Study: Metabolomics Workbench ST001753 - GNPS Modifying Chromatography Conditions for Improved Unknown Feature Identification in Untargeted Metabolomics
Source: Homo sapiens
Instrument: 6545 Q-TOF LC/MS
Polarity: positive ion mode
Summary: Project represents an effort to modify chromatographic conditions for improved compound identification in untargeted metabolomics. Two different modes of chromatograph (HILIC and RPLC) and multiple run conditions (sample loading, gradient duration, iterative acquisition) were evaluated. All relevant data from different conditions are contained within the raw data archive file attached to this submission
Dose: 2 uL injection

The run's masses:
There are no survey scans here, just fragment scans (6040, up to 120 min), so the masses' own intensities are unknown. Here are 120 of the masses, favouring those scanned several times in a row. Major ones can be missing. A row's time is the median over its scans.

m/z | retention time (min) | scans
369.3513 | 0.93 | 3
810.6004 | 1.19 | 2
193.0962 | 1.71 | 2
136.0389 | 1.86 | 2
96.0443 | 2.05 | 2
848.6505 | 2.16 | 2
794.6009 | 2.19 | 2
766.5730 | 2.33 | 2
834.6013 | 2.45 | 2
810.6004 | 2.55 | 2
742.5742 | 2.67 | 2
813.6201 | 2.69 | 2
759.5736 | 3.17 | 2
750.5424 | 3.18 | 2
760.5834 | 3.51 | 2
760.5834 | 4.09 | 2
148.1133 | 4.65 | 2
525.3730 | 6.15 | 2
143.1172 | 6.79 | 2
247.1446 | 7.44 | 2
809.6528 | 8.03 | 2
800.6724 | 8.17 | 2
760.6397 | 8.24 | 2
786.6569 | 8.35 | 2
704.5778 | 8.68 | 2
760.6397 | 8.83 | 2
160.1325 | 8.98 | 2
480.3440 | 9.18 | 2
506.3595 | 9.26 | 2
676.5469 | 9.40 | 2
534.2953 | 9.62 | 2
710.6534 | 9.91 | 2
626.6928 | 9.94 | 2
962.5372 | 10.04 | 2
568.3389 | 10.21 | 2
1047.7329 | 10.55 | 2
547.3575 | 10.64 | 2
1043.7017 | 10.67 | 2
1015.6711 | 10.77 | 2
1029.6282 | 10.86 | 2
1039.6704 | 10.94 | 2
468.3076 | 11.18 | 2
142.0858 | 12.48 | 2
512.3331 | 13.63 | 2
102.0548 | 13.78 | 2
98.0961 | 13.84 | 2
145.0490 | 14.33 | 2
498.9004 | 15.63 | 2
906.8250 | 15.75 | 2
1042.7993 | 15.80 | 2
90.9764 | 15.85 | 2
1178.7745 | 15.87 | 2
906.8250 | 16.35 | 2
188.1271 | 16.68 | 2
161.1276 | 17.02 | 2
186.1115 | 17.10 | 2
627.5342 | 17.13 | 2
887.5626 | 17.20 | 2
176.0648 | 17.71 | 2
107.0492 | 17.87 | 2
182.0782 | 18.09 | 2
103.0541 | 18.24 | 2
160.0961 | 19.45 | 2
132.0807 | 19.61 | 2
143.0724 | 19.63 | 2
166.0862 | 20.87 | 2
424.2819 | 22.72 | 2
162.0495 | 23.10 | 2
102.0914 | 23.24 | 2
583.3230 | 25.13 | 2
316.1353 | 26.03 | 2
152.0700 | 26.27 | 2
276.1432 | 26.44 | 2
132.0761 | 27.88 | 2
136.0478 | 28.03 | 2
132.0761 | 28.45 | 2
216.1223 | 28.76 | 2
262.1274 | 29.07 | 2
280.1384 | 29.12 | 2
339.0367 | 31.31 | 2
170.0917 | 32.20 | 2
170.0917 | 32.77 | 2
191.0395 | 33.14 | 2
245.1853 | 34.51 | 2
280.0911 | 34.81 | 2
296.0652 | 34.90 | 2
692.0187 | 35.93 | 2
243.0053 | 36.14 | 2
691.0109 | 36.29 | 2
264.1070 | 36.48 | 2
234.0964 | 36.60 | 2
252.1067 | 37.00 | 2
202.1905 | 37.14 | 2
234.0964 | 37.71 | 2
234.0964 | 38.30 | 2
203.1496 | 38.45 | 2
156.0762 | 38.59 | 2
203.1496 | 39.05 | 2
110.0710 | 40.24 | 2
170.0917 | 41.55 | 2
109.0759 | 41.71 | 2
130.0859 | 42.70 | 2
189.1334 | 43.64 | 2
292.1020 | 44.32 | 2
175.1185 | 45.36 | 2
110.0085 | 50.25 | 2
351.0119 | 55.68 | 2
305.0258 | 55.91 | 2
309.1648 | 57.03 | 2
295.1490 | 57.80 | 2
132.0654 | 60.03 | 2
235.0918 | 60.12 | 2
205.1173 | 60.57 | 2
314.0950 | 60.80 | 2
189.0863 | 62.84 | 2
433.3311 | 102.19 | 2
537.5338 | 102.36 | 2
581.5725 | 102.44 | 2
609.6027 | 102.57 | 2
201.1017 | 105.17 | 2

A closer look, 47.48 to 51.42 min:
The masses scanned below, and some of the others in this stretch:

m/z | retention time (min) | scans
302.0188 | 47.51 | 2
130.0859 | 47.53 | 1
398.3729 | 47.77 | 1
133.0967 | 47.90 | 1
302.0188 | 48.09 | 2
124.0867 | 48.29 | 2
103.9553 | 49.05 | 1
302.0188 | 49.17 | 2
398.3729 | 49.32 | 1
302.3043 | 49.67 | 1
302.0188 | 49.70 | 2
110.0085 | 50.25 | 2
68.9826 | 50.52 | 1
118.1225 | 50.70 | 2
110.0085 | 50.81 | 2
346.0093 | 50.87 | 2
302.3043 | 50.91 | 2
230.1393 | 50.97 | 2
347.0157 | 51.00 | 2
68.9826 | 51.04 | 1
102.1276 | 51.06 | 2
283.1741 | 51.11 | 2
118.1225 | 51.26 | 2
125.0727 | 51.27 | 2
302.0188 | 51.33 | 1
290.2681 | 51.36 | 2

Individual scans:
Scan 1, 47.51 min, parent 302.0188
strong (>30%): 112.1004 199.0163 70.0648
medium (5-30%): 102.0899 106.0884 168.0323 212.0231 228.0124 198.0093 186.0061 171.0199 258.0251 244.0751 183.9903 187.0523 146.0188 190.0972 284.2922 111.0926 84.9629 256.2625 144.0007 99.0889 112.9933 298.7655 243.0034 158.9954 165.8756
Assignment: Small ions: 70.0648 C4H8N+. Possible markers: 70.0648 (proline immonium).

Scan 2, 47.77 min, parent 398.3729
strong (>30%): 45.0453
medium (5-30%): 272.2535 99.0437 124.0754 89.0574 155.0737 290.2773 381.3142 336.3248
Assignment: Formula candidates: C23H48N3O2+, score 0.30.

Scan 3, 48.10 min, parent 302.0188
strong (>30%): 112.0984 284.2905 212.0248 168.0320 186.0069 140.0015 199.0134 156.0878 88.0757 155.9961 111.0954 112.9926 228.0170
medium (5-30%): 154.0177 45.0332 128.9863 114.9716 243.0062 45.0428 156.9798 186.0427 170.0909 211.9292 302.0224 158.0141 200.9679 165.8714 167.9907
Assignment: Small ions: 88.0757 C4H10NO+, 45.0332 C2H5O+.

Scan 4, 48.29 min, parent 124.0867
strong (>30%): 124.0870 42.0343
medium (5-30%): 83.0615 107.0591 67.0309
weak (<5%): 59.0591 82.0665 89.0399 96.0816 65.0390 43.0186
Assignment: Ion formula C6H10N3+; adduct and structure open. A better scan would help confirm this.
Peaks: 42.0343 = C2H4N+ (loss of C4H6N2); 65.0390 = C5H5+ (loss of CH5N3); 107.0591 = C6H7N2+ (loss of NH3); 124.0870 = precursor

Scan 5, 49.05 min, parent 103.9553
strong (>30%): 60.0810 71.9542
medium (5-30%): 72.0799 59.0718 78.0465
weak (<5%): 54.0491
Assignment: Unassigned.

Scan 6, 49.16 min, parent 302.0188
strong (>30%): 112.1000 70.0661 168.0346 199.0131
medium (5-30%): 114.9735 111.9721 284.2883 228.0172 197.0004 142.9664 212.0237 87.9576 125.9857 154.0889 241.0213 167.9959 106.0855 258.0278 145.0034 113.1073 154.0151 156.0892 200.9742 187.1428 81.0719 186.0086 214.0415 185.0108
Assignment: Mass differences fit CO2 to 258.0278. Small ions: 70.0661 C4H8N+. Possible markers: 70.0661 (proline immonium).

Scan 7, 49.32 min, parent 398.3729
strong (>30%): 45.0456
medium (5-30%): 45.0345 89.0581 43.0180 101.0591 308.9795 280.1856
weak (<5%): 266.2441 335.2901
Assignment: Small ions: 45.0345 C2H5O+, 43.0180 C2H3O+. Formula candidates: C23H48N3O2+, score 0.44.

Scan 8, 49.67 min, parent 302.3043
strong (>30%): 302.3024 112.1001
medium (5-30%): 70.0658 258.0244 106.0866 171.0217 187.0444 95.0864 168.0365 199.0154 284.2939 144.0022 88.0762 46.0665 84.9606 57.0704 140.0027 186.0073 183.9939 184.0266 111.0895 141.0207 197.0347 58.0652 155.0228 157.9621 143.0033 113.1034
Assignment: Mass differences fit H2O to 284.2939. Small ions: 106.0866 C4H12NO2+, 88.0762 C4H10NO+, 70.0658 C4H8N+, 58.0652 C3H8N+, 57.0704 C4H9+. Possible markers: 70.0658 (proline immonium).

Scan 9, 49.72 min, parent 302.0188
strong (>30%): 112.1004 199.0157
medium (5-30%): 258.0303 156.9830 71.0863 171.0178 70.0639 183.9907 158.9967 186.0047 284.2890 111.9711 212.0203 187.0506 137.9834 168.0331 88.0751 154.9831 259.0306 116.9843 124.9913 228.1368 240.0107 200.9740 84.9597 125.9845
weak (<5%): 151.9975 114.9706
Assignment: Mass differences fit CO2 to 258.0303. Small ions: 88.0751 C4H10NO+, 71.0863 C5H11+.

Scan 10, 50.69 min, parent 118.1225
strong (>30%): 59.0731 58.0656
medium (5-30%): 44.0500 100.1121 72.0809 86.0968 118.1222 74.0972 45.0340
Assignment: Likely N,N-Diethylethanolamine, CCN(CC)CCO (C6H15NO, [M+H]+). Class: Organonitrogen compounds.
Chance of each structure for C6H15NO [M+H]+: N,N-Diethylethanolamine, CCN(CC)CCO: 80%; none of these: 20%
Peaks: 44.0500 = C2H6N+ (loss of C4H10O); 45.0340 = C2H5O+ (loss of C4H11N); 58.0656 = C3H8N+ (loss of C3H8O); 72.0809 = C4H10N+ (loss of C2H6O); 74.0972 = C4H12N+ (loss of C2H4O); 86.0968 = C5H12N+ (loss of CH4O); 100.1121 = C6H14N+ (loss of H2O); 118.1222 = precursor

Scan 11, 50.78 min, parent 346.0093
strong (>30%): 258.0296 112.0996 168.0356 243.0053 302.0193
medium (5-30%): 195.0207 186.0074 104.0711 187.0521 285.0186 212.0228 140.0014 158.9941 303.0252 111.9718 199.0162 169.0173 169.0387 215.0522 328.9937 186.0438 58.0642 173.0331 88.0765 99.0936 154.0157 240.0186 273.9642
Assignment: Mass differences fit CO2 to 302.0193. Small ions: 104.0711 C4H10NO2+, 88.0765 C4H10NO+, 58.0642 C3H8N+.

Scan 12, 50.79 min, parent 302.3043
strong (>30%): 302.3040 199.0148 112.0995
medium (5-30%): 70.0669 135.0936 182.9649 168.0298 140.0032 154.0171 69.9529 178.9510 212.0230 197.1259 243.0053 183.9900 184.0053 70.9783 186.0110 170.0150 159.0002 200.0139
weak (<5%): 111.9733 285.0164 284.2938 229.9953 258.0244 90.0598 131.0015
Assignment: Best ion formula, uncertain: C18H40NO2+. Some main peaks are unassigned, so the spectrum may be mixed.

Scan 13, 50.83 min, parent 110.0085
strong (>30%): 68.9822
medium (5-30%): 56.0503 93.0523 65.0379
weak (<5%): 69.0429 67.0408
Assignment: Best ion formula, uncertain: CH4NO5+. A better scan would help confirm this. Some main peaks are unassigned, so the spectrum may be mixed.

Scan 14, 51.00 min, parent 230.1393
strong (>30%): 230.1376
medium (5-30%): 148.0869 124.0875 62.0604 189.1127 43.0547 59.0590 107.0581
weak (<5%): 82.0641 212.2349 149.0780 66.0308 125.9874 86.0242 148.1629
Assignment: Small ions: 62.0604 C2H8NO+, 43.0547 C3H7+.

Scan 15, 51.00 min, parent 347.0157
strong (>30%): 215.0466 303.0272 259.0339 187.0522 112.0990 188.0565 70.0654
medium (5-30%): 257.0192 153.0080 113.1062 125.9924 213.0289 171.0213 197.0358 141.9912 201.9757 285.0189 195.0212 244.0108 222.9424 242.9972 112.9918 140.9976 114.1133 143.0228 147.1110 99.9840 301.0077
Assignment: Mass differences fit CO2 to 303.0272. Small ions: 113.1062 C6H13N2+, 70.0654 C4H8N+. Possible markers: 70.0654 (proline immonium).

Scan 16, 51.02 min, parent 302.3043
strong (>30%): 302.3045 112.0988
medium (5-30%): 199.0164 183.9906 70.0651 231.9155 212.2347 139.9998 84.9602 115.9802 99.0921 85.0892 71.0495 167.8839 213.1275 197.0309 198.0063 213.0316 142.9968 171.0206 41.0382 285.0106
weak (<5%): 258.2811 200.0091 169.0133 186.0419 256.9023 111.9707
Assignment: Best ion formula, uncertain: C18H40NO2+. Some main peaks are unassigned, so the spectrum may be mixed.

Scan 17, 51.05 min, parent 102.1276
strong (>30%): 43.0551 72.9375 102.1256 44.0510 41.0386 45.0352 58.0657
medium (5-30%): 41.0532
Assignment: Mass differences fit C3H9N to 43.0551. Small ions: 58.0657 C3H8N+, 43.0551 C3H7+.

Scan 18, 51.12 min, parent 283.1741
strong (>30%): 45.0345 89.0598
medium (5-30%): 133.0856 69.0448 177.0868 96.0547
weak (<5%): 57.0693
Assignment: Ion formula C12H27O7+; adduct and structure open. A better scan would help confirm this.

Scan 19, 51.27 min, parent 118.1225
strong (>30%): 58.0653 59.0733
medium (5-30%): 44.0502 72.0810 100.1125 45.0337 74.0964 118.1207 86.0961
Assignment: Likely N,N-Diethylethanolamine, CCN(CC)CCO (C6H15NO, [M+H]+). Class: Organonitrogen compounds.
Chance of each structure for C6H15NO [M+H]+: N,N-Diethylethanolamine, CCN(CC)CCO: 80%; none of these: 20%
Peaks: 44.0502 = C2H6N+ (loss of C4H10O); 45.0337 = C2H5O+ (loss of C4H11N); 58.0653 = C3H8N+ (loss of C3H8O); 72.0810 = C4H10N+ (loss of C2H6O); 74.0964 = C4H12N+ (loss of C2H4O); 86.0961 = C5H12N+ (loss of CH4O); 100.1125 = C6H14N+ (loss of H2O)

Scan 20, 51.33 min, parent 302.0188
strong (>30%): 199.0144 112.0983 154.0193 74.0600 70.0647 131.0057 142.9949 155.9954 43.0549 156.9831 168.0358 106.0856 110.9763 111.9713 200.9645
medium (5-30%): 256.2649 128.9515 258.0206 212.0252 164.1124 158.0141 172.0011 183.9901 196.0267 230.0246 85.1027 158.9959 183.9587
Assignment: Small ions: 74.0600 C3H8NO+, 70.0647 C4H8N+, 43.0549 C3H7+. Possible markers: 70.0647 (proline immonium).

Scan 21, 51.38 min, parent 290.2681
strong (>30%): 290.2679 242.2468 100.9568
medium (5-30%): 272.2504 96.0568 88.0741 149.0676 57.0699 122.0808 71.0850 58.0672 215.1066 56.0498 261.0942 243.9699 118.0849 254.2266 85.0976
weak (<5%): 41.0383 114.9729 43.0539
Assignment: Best ion formula, uncertain: C16H36NO3+.
Chance of each structure for C16H32O3 [M+NH4]+: hydroxyhexadecanoate, CCCCCCCCCCCCCCC(O)C(=O)O: 11%; none of these: 89%
Peaks: 41.0383 = C3H5+; 43.0539 = C3H7+; 56.0498 = C3H6N+; 57.0699 = C4H9+; 71.0850 = C5H11+; 122.0808 = C4H12NO3+ (loss of C12H24); 242.2468 = C15H32NO+ (loss of CH4O2); 290.2679 = precursor

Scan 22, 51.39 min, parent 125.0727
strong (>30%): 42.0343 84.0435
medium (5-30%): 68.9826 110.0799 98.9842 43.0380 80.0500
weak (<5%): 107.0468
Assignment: Small ions: 80.0500 C5H6N+, 42.0343 C2H4N+.

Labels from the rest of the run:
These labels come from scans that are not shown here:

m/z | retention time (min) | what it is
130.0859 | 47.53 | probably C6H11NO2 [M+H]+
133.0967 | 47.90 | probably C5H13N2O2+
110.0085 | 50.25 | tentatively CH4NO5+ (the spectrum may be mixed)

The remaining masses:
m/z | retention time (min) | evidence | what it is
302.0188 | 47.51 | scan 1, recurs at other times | unassigned (perhaps background, or a peak's tail)
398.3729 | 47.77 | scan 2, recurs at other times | unassigned (perhaps background, or a peak's tail)
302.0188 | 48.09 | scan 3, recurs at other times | unassigned (perhaps background, or a peak's tail)
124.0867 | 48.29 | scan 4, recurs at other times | probably C6H10N3+ (perhaps background, or a peak's tail)
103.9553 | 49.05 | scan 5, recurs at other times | unassigned (perhaps background, or a peak's tail)
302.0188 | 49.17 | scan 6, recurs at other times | unassigned (perhaps background, or a peak's tail)
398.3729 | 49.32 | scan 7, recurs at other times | unassigned (perhaps background, or a peak's tail)
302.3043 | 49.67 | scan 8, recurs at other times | unassigned (perhaps background, or a peak's tail)
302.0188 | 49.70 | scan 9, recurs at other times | unassigned (perhaps background, or a peak's tail)
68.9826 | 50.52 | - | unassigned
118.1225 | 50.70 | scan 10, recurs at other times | likely N,N-Diethylethanolamine, C6H15NO [M+H]+, usually a lab contaminant (perhaps background, or a peak's tail)
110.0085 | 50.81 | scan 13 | tentatively CH4NO5+ (the spectrum may be mixed)
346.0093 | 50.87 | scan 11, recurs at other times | unassigned (perhaps background, or a peak's tail)
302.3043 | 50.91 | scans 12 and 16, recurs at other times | tentatively C18H40NO2+ (the spectrum may be mixed) (perhaps background, or a peak's tail)
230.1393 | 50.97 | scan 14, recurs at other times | unassigned (perhaps background, or a peak's tail)
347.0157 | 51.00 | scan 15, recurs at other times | unassigned (perhaps background, or a peak's tail)
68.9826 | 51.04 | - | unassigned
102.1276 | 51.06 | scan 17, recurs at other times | unassigned (perhaps background, or a peak's tail)
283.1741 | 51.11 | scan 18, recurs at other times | probably C12H27O7+ (perhaps background, or a peak's tail)
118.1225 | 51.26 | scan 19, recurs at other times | likely N,N-Diethylethanolamine, C6H15NO [M+H]+, usually a lab contaminant (perhaps background, or a peak's tail)
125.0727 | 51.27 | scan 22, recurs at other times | unassigned (perhaps background, or a peak's tail)
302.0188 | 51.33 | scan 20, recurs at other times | unassigned (perhaps background, or a peak's tail)
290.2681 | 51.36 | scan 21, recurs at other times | tentatively C16H36NO3+ (perhaps background, or a peak's tail)